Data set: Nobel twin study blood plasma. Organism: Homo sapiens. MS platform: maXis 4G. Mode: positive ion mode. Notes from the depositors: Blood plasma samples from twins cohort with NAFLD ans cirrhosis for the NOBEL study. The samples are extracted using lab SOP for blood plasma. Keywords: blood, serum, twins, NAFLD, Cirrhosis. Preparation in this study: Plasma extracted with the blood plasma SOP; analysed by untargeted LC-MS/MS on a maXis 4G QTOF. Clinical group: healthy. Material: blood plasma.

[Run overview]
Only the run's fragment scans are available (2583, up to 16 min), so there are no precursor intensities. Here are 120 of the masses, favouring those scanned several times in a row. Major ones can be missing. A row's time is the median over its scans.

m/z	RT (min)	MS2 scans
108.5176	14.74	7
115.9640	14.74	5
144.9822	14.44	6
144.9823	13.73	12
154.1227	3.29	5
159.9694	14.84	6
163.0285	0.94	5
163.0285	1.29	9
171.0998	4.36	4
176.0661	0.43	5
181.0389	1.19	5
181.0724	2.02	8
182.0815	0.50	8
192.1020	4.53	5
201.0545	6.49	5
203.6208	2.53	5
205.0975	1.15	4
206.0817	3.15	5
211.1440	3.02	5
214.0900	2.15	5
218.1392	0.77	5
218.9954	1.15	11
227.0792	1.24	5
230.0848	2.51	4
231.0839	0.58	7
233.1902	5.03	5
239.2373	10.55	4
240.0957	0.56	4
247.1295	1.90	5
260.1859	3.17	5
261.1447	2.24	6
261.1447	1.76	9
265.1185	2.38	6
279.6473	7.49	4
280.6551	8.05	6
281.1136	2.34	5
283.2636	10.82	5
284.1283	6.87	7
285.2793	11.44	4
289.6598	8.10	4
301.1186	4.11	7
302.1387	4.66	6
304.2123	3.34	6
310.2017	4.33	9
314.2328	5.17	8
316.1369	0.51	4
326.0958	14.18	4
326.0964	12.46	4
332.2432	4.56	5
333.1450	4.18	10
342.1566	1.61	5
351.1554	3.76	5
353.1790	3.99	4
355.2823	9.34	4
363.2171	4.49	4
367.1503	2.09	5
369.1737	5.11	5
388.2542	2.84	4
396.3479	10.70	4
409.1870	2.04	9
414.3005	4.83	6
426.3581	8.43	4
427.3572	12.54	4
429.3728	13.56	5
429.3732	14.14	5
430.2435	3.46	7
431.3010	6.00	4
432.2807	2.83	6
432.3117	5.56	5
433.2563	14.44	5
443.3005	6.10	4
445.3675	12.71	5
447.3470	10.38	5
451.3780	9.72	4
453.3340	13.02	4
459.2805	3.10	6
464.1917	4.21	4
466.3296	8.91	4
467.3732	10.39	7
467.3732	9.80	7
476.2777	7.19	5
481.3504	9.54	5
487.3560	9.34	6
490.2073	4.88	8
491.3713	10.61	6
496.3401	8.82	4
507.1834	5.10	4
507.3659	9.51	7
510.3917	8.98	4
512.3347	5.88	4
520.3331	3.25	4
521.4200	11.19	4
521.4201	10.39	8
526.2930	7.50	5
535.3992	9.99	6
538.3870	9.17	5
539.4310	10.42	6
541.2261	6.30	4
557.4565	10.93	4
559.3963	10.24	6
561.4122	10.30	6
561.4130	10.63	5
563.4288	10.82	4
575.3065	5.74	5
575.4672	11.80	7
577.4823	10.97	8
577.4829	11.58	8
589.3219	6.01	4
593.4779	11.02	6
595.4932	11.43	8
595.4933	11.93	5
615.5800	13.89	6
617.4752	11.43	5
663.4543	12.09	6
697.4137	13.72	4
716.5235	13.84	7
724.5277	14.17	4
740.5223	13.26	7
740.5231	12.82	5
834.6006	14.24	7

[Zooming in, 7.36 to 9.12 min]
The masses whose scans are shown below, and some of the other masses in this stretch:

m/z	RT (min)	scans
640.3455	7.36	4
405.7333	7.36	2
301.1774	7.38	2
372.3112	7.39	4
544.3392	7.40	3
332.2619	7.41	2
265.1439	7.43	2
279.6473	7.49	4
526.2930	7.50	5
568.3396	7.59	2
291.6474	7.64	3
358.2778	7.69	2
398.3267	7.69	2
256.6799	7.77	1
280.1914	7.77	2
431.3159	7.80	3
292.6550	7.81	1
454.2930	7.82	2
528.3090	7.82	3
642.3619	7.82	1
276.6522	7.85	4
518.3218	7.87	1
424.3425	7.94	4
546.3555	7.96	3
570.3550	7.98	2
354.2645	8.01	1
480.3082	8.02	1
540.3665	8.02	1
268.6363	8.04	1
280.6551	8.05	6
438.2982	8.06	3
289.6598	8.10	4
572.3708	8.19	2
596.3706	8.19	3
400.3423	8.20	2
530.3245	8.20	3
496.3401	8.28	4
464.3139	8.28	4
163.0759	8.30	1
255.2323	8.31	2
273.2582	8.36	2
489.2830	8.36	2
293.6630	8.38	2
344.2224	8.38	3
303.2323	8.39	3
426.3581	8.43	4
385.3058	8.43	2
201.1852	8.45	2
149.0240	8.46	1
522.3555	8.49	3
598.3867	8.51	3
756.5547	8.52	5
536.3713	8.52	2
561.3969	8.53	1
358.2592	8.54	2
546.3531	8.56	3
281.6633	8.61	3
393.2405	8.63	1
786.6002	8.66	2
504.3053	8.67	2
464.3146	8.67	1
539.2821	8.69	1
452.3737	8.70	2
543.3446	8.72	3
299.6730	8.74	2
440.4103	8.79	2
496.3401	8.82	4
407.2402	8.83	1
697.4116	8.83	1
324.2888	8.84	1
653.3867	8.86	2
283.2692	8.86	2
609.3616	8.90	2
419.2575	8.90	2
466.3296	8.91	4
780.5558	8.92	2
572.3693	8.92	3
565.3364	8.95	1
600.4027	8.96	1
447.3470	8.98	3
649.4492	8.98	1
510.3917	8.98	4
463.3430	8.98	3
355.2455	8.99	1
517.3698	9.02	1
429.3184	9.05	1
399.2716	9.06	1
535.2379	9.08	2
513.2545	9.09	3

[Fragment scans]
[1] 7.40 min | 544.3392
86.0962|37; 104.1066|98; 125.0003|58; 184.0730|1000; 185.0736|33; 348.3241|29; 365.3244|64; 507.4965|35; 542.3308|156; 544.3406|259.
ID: [M+H]+ of LPC 20:4, C28H50NO7P (rule-based lipid annotation).

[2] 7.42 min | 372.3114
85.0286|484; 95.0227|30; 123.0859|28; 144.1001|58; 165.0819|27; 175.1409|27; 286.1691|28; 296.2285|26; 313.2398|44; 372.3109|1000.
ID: The ion is C21H42NO4+. Class: Fatty Acyls.

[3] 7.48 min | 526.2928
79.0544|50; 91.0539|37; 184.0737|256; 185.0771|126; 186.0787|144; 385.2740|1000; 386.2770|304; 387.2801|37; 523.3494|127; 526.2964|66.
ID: Peaks explained: 385.2740 C25H37O3+, 184.0737 C5H15NO4P+. The ion is C27H45NO7P+. Class: Glycerophospholipids.

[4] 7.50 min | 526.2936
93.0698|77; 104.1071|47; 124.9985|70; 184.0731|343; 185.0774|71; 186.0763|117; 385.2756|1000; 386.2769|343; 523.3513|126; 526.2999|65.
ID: The ion is C27H45NO7P+. Class: Glycerophospholipids.

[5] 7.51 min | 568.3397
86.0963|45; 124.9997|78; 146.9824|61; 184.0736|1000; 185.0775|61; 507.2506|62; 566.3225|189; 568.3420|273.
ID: Assigned product ions: 184.0736 C5H15NO4P+, 124.9997 C2H6O4P+, 86.0963 C5H12N+. The ion is C30H51NO7P+. Class: Glycerophospholipids.

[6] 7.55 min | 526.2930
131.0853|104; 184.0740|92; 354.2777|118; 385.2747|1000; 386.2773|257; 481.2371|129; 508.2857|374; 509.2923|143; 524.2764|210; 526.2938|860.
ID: Peaks explained: 481.2371 C25H38O7P+, 385.2747 C25H37O3+, 184.0740 C5H15NO4P+, 131.0853 C10H11+. The ion is C27H45NO7P+. Class: Glycerophospholipids.

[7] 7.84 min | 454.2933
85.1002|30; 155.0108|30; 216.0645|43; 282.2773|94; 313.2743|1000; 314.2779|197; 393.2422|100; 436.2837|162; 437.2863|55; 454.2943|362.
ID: LPE 16:0, C21H44NO7P, [M+H]+; lysophosphatidylethanolamine by its class-specific fragments.

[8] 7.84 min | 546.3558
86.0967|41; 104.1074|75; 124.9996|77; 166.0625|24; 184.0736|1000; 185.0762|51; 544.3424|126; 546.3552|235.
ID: Fragments are those of a lysophosphatidylcholine. Mass fits LPC 20:3, C28H52NO7P, as [M+H]+. The chain is known only by its carbons and double bonds.

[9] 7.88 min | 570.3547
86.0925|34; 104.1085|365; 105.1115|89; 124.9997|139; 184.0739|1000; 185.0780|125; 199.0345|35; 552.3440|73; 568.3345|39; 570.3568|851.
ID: Fragments: 184.0739 C5H15NO4P+, 124.9997 C2H6O4P+. lysophosphatidylcholine; LPC 22:5; C30H52NO7P; [M+H]+. Double-bond position and branching are not determined.

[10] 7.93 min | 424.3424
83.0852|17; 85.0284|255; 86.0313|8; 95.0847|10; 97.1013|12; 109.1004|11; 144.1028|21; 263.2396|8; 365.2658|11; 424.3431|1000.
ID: Assigned product ions: 144.1028 C7H14NO2+, 85.0284 C4H5O2+, 83.0852 C6H11+. The ion is C25H46NO4+. Class: Fatty Acyls.

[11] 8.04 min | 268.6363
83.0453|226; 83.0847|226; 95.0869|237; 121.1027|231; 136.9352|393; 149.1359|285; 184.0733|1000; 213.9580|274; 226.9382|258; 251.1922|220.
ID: Unassigned.

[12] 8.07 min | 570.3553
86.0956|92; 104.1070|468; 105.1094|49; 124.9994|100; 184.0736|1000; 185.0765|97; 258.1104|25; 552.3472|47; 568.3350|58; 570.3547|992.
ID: Lipid: LPC 22:5 (C30H52NO7P, [M+H]+). Double-bond position and branching are not determined.

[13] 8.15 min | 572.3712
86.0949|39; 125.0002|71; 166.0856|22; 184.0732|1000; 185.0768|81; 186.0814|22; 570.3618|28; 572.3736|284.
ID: Characteristic ions: 184.0732 phosphocholine head group. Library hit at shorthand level: LPC 22:4 | C30H54NO7P | [M+H]+. The chain is known only by its carbons and double bonds. Class: lysophosphatidylcholine.

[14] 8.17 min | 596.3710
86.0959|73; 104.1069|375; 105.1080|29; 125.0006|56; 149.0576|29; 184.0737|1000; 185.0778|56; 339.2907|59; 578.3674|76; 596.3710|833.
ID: [M+H]+ of LPC 24:6, C32H54NO7P (rule-based lipid annotation).

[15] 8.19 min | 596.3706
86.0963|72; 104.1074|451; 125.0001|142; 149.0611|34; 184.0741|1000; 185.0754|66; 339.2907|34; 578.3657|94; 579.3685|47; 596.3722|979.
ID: [M+H]+ of LPC 24:6, C32H54NO7P (rule-based lipid annotation).

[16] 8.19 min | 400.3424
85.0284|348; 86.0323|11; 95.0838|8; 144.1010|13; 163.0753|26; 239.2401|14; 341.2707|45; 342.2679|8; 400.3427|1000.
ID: Level 3: CAR 16:0 | C23H45NO4 | [M+H]+.

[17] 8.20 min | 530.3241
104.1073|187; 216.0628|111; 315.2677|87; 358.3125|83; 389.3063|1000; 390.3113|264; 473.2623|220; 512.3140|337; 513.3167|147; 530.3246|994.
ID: [M+H]+ of LPE 22:4, C27H48NO7P.

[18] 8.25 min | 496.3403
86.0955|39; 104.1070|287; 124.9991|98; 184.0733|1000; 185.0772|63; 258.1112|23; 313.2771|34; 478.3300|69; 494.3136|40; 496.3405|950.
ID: Peaks explained: 184.0733 C5H15NO4P+, 104.1070 C5H14NO+. lysophosphatidylcholine; LPC 16:0; C24H50NO7P; [M+H]+. Branching and the place of the chain on the backbone are not determined.

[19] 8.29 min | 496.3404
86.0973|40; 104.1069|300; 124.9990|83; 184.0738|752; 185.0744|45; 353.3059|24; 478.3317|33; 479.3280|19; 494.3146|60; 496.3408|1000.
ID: Lipid: LPC 16:0 (C24H50NO7P, [M+H]+).

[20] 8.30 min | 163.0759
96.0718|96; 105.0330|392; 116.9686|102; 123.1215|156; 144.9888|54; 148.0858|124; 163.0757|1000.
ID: The ion is C10H11O2+. A better scan would help confirm this.

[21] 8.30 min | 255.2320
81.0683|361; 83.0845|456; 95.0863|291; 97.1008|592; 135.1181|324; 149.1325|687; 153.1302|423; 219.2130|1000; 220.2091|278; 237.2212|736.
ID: Neutral losses: H2O to 237.2212. The ion is C16H31O2+. A better scan would help confirm this.

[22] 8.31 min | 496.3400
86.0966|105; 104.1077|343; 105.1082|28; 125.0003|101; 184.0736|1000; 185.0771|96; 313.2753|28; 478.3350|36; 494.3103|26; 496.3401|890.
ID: Assigned ions: 184.0736 C5H15NO4P+, 125.0003 C2H6O4P+, 104.1077 C5H14NO+, 86.0966 C5H12N+. LPC 16:0, C24H50NO7P, [M+H]+; lysophosphatidylcholine by its class-specific fragments. The spectrum gives chain length, not branching or attachment site.

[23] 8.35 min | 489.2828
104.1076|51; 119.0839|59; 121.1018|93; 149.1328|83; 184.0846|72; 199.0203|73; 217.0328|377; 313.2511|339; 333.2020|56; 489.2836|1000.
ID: Assigned ions: 313.2511 C20H34NaO+, 217.0328 C6H10NaO7+, 121.1018 C9H13+. The ion is C26H42NaO7+.

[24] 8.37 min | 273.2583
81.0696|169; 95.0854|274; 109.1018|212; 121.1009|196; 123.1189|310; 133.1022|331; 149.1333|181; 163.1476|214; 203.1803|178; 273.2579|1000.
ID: The ion is C20H33+.

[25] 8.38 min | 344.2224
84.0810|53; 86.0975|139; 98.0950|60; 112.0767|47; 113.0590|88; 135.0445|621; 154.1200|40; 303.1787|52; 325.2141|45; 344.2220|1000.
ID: The ion is C21H30NO3+. Class: Benzodioxoles.

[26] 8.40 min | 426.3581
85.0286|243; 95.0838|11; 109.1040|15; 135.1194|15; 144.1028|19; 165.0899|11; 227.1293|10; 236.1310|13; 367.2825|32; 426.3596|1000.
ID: Lipid: CAR 18:1 (C25H47NO4, [M+H]+).

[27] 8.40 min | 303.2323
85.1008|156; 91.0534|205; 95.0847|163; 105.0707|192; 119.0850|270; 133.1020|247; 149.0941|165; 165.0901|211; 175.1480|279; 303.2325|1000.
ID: The ion is C20H31O2+.

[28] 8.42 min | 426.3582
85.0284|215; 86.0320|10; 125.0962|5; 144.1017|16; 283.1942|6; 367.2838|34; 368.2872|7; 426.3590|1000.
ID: Fragments are those of a acylcarnitine. Mass fits CAR 18:1, C25H47NO4, as [M+H]+.

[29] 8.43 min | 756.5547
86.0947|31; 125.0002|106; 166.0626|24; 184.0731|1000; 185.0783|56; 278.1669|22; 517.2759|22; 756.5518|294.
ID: Peaks explained: 184.0731 C5H15NO4P+, 125.0002 C2H6O4P+. phosphatidylcholine; PC 34:3; C42H78NO8P; [M+H]+. Only the total of carbons and double bonds is known.

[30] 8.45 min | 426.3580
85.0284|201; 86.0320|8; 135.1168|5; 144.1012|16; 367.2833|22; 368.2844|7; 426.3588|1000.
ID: Lipid: CAR 18:1 (C25H47NO4, [M+H]+).

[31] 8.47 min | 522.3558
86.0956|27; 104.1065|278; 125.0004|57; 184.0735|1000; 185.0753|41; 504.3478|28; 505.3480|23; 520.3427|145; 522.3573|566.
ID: [M+H]+ of LPC 18:1, C26H52NO7P (rule-based lipid annotation). The chain is known only by its carbons and double bonds.

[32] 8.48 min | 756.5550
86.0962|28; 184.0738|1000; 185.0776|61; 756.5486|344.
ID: Fragments are those of a phosphatidylcholine. Mass fits PC 34:3, C42H78NO8P, as [M+H]+. Only the total of carbons and double bonds is known.

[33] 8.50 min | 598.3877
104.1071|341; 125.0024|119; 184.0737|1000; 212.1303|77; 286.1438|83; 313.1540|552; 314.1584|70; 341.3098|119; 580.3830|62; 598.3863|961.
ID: Lipid: LPC 24:5 (C32H56NO7P, [M+H]+).

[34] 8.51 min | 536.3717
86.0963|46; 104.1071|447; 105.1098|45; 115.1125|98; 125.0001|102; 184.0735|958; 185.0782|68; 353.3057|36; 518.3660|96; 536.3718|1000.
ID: Assigned ions: 184.0735 C5H15NO4P+, 125.0001 C2H6O4P+, 115.1125 C7H15O+, 104.1071 C5H14NO+. LPC 19:1, C27H54NO7P, [M+H]+; lysophosphatidylcholine by its class-specific fragments.

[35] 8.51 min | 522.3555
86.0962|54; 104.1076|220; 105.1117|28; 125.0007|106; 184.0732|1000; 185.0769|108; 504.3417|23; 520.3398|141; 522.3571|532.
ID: Assigned product ions: 184.0732 C5H15NO4P+, 125.0007 C2H6O4P+, 104.1076 C5H14NO+, 86.0962 C5H12N+. Lipid: LPC 18:1 (C26H52NO7P, [M+H]+).

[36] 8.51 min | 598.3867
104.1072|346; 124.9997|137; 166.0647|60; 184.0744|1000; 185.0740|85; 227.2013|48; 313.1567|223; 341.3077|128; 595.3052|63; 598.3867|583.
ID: Assigned product ions: 313.1567 C16H26O4P+, 184.0744 C5H15NO4P+, 104.1072 C5H14NO+. [M+H]+ of LPC 24:5, C32H56NO7P (rule-based lipid annotation). The chain is known only by its carbons and double bonds.

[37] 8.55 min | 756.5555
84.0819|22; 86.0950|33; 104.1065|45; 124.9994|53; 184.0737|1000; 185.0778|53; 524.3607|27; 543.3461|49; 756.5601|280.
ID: Fragments are those of a phosphatidylcholine. Mass fits PC 34:3, C42H78NO8P, as [M+H]+. Only the total of carbons and double bonds is known.

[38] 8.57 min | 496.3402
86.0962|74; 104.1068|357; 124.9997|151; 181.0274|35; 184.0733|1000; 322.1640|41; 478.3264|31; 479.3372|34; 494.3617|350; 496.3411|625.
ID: Level 3: LPC 16:0 | C24H50NO7P | [M+H]+.

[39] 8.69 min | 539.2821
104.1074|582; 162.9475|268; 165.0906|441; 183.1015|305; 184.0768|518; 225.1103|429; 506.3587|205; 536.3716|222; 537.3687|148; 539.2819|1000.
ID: Small ions: 104.1074 C5H14NO+.

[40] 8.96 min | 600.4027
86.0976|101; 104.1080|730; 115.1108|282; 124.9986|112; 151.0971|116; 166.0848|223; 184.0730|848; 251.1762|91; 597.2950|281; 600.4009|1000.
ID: LPC 24:4, C32H58NO7P, [M+H]+; lysophosphatidylcholine by its class-specific fragments. The chain is known only by its carbons and double bonds.

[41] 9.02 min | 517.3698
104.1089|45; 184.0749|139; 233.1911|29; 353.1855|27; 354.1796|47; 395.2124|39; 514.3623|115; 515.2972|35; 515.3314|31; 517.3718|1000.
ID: Unassigned.

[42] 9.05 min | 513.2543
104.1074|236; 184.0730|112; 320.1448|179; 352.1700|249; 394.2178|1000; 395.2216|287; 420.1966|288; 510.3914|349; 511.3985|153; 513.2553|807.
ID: C32H34FN2O3+; most likely C32H33FN2O3 as [M+H]+. No structure assigned. Class: Pyrroles.
Structure candidates for C32H33FN2O3 [M+H]+, most likely first:
COC(=O)CCCCn1c(-c2ccc(F)cc2)c(-c2ccccc2)c(C(=O)Nc2ccccc2)c1C(C)C (in silico) 0.19
not listed 0.81

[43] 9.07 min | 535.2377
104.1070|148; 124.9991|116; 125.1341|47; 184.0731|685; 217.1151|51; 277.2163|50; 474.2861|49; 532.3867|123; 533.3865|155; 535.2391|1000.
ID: Elutes with scan 42, and together they fit one molecule, C32H33FN2O3, as [M+H]+ there and [M+Na]+ here. Going by this scan only: Small ions: 104.1070 C5H14NO+.

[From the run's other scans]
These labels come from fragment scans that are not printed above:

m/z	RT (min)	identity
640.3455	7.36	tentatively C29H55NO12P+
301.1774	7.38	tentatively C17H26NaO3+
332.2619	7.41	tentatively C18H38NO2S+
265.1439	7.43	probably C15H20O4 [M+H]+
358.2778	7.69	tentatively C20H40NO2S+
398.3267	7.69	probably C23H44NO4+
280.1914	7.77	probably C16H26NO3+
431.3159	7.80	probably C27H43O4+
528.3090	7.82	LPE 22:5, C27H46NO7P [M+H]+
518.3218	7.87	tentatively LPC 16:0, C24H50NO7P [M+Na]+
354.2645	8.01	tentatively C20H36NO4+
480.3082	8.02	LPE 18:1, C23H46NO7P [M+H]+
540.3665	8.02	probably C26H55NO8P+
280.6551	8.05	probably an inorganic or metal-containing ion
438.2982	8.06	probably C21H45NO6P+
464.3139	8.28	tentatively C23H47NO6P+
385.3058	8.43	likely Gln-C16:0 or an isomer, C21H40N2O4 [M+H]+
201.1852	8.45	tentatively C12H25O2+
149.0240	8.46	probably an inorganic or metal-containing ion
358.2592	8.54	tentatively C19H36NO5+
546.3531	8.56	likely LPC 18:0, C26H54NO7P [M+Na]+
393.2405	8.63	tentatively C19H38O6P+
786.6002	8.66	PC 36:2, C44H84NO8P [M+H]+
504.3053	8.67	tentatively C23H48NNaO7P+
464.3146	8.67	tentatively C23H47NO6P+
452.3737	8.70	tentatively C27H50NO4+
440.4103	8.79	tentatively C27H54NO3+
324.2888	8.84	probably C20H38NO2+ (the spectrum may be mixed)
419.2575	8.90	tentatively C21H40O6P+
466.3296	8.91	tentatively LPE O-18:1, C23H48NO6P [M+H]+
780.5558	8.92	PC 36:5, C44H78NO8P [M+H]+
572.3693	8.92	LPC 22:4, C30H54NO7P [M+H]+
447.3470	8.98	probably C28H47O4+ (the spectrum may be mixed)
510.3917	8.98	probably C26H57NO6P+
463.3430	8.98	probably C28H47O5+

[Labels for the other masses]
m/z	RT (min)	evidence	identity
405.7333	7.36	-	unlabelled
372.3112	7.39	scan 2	C21H42NO4+
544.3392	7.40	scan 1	LPC 20:4, C28H50NO7P [M+H]+
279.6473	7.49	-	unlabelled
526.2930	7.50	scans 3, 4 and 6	C27H45NO7P+
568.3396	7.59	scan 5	C30H51NO7P+
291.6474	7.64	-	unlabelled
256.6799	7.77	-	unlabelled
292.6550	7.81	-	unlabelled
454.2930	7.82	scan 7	LPE 16:0, C21H44NO7P [M+H]+
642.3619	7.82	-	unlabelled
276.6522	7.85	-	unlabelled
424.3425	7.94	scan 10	C25H46NO4+
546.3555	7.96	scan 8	LPC 20:3, C28H52NO7P [M+H]+
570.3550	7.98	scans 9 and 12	LPC 22:5, C30H52NO7P [M+H]+
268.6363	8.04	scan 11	unlabelled
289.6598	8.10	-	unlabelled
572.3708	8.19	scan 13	putatively LPC 22:4, C30H54NO7P [M+H]+
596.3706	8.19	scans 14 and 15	LPC 24:6, C32H54NO7P [M+H]+
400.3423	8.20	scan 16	CAR 16:0, C23H45NO4 [M+H]+
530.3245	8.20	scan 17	LPE 22:4, C27H48NO7P [M+H]+
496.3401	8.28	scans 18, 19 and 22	LPC 16:0, C24H50NO7P [M+H]+
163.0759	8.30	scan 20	probably C10H11O2+
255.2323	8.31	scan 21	probably C16H31O2+
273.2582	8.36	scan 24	C20H33+
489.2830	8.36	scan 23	C26H42NaO7+
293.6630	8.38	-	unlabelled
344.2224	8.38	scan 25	C21H30NO3+
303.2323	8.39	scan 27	C20H31O2+
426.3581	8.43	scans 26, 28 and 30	CAR 18:1, C25H47NO4 [M+H]+
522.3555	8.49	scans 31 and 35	LPC 18:1, C26H52NO7P [M+H]+
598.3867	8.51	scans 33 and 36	LPC 24:5, C32H56NO7P [M+H]+
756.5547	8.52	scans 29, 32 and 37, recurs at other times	PC 34:3, C42H78NO8P [M+H]+ (perhaps background, or a peak's tail)
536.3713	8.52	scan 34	LPC 19:1, C27H54NO7P [M+H]+
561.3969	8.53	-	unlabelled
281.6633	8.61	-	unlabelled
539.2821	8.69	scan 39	unlabelled
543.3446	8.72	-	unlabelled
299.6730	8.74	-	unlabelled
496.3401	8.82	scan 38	LPC 16:0, C24H50NO7P [M+H]+
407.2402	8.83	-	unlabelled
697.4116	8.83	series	likely a PEG-type polymer or detergent, one of a series with steps of C2H4O
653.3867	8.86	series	likely a PEG-type polymer or detergent, one of a series with steps of C2H4O
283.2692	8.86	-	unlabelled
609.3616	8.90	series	likely a PEG-type polymer or detergent, one of a series with steps of C2H4O
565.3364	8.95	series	likely a PEG-type polymer or detergent, one of a series with steps of C2H4O
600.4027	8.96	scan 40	LPC 24:4, C32H58NO7P [M+H]+
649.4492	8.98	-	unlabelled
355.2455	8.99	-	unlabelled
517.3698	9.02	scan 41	unlabelled
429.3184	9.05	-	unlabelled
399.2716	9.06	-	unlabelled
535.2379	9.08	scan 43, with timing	probably [M+Na]+ of the molecule that gives 513.2545 (C32H33FN2O3)
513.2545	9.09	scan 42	probably C32H33FN2O3 [M+H]+

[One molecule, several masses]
- At 9.09 min, 2 masses probably come from one molecule, C32H33FN2O3: 513.2545 [M+H]+ and 535.2379 [M+Na]+.